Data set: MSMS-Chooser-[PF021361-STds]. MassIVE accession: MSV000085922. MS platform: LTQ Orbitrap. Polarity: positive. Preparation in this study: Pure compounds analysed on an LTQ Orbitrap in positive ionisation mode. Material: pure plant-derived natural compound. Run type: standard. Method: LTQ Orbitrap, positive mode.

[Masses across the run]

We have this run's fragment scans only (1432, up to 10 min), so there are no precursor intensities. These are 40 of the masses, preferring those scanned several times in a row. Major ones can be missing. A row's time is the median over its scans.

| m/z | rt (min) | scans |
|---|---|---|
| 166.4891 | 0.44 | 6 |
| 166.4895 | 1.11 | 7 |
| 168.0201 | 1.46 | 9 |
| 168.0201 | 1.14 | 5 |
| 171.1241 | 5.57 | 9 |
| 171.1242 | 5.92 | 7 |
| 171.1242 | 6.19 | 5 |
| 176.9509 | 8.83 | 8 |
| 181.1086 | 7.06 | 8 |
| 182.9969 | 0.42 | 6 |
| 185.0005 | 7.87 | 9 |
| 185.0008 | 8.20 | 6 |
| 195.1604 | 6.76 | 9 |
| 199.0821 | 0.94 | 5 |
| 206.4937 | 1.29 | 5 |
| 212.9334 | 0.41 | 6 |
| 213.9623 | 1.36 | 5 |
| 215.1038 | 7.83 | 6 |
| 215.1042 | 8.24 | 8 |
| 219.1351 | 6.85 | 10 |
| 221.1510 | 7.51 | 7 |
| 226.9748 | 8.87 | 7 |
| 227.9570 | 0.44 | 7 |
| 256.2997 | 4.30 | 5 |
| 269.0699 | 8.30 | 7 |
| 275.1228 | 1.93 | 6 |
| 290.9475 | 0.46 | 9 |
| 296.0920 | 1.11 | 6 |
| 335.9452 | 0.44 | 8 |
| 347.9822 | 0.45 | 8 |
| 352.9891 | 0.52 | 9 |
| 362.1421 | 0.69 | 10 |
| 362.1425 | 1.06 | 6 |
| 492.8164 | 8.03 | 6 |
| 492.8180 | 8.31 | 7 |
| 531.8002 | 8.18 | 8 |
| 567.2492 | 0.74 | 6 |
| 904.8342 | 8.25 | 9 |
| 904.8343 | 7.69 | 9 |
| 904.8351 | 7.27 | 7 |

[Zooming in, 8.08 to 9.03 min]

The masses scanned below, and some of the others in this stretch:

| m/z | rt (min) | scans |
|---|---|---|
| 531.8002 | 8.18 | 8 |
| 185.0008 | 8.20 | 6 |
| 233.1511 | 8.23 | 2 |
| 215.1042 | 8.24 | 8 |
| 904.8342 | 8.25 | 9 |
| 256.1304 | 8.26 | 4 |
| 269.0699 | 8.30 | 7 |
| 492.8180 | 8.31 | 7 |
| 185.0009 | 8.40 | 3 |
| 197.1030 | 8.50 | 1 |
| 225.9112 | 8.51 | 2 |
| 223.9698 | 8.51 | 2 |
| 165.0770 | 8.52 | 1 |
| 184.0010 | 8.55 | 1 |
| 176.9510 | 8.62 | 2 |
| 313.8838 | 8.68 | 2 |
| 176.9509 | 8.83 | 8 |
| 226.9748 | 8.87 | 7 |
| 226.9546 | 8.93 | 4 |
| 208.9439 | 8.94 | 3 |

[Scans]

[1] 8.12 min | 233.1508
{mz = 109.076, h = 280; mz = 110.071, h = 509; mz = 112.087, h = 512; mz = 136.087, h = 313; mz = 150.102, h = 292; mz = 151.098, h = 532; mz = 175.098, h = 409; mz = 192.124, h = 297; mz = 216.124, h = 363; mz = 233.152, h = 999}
Ion formula C11H17N6+; adduct and structure open. This ion alone may not settle the call.
Peaks: 233.152 = C11H17N6+ (precursor); 216.124 = C11H14N5+ (loss of NH3); 192.124 = C9H14N5+ (loss of C2H3N); 175.098 = C9H11N4+ (loss of C2H6N2); 151.098 = C7H11N4+ (loss of C4H6N2); 150.102 = C8H12N3+ (loss of C3H5N3); 136.087 = C7H10N3+ (loss of C4H7N3); 112.087 = C5H10N3+; 110.071 = C5H8N3+; 109.076 = C6H9N2+

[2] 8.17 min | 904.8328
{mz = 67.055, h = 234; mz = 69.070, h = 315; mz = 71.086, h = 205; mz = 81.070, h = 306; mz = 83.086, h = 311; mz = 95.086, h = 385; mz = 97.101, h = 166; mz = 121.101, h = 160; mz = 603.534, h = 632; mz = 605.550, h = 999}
[M+NH4]+ of TG 54:2, C57H106O6 (rule-based lipid annotation).
Peaks: 605.550 = C39H73O4+; 603.534 = C39H71O4+; 121.101 = C9H13+; 97.101 = C7H13+; 95.086 = C7H11+; 83.086 = C6H11+; 81.070 = C6H9+; 71.086 = C5H11+; 69.070 = C5H9+; 67.055 = C5H7+

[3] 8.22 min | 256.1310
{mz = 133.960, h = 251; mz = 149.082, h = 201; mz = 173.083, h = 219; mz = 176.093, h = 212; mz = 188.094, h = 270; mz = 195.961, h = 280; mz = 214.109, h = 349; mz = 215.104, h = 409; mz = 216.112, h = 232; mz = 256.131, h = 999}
Ion formula C12H14N7+; adduct and structure open. This ion alone may not settle the call.
Peaks: 256.131 = C12H14N7+ (precursor); 215.104 = C10H11N6+ (loss of C2H3N); 214.109 = C11H12N5+ (loss of CH2N2); 188.094 = C9H10N5+ (loss of C3H4N2); 176.093 = C8H10N5+ (loss of C4H4N2); 173.083 = C9H9N4+ (loss of C3H5N3); 149.082 = C7H9N4+

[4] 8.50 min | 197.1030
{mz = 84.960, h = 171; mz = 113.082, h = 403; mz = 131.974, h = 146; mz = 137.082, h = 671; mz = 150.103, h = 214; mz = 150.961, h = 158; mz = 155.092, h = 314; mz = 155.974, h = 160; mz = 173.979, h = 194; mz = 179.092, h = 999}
Best ion formula, uncertain: C8H13N4O2+.
Peaks: 179.092 = C8H11N4O+ (loss of H2O); 155.092 = C6H11N4O+ (loss of C2H2O); 137.082 = C6H9N4+ (loss of C2H4O2); 113.082 = C4H9N4+ (loss of C4H4O2)

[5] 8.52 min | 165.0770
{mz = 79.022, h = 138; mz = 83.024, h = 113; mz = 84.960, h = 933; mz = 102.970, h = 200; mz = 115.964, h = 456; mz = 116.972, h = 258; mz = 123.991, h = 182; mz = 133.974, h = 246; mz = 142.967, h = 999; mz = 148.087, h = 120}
Low-mass fragments fit 83.024 C3H3N2O+. Formula: undetermined. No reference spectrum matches.

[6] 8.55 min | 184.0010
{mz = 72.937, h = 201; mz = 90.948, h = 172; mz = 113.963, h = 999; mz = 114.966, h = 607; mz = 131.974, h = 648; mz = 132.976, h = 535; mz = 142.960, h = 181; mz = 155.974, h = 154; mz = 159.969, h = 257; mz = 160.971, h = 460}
Reads as inorganic or metal-containing ion.

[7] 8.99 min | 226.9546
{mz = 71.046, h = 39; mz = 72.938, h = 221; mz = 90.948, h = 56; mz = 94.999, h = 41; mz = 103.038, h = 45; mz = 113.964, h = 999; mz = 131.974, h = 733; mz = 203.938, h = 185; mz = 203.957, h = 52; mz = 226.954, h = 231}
Reads as salt cluster ion.

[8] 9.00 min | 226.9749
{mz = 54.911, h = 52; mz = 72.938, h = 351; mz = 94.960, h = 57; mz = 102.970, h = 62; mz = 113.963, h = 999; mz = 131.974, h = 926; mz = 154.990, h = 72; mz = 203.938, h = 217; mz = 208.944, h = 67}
Reads as inorganic or metal-containing ion.

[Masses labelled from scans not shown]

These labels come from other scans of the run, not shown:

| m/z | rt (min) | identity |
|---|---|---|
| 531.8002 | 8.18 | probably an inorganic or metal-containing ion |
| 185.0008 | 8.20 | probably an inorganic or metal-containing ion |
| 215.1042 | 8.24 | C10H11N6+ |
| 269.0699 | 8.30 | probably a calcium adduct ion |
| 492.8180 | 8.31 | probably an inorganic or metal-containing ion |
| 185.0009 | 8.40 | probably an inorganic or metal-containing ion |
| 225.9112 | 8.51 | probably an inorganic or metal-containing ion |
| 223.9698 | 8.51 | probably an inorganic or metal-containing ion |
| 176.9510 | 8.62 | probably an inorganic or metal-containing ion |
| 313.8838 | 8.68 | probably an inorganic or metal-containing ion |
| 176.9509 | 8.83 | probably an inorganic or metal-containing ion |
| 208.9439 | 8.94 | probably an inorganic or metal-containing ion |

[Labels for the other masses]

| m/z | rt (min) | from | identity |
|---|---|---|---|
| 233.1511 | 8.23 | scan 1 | probably C11H17N6+ |
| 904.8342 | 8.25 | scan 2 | TG 54:2, C57H106O6 [M+NH4]+ |
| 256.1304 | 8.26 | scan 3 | probably C12H14N7+ |
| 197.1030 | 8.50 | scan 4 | tentatively C8H13N4O2+ |
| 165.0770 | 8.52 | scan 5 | unlabelled |
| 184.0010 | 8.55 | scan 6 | probably an inorganic or metal-containing ion |
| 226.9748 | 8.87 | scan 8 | probably an inorganic or metal-containing ion |
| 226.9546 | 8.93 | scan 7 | probably a salt cluster ion |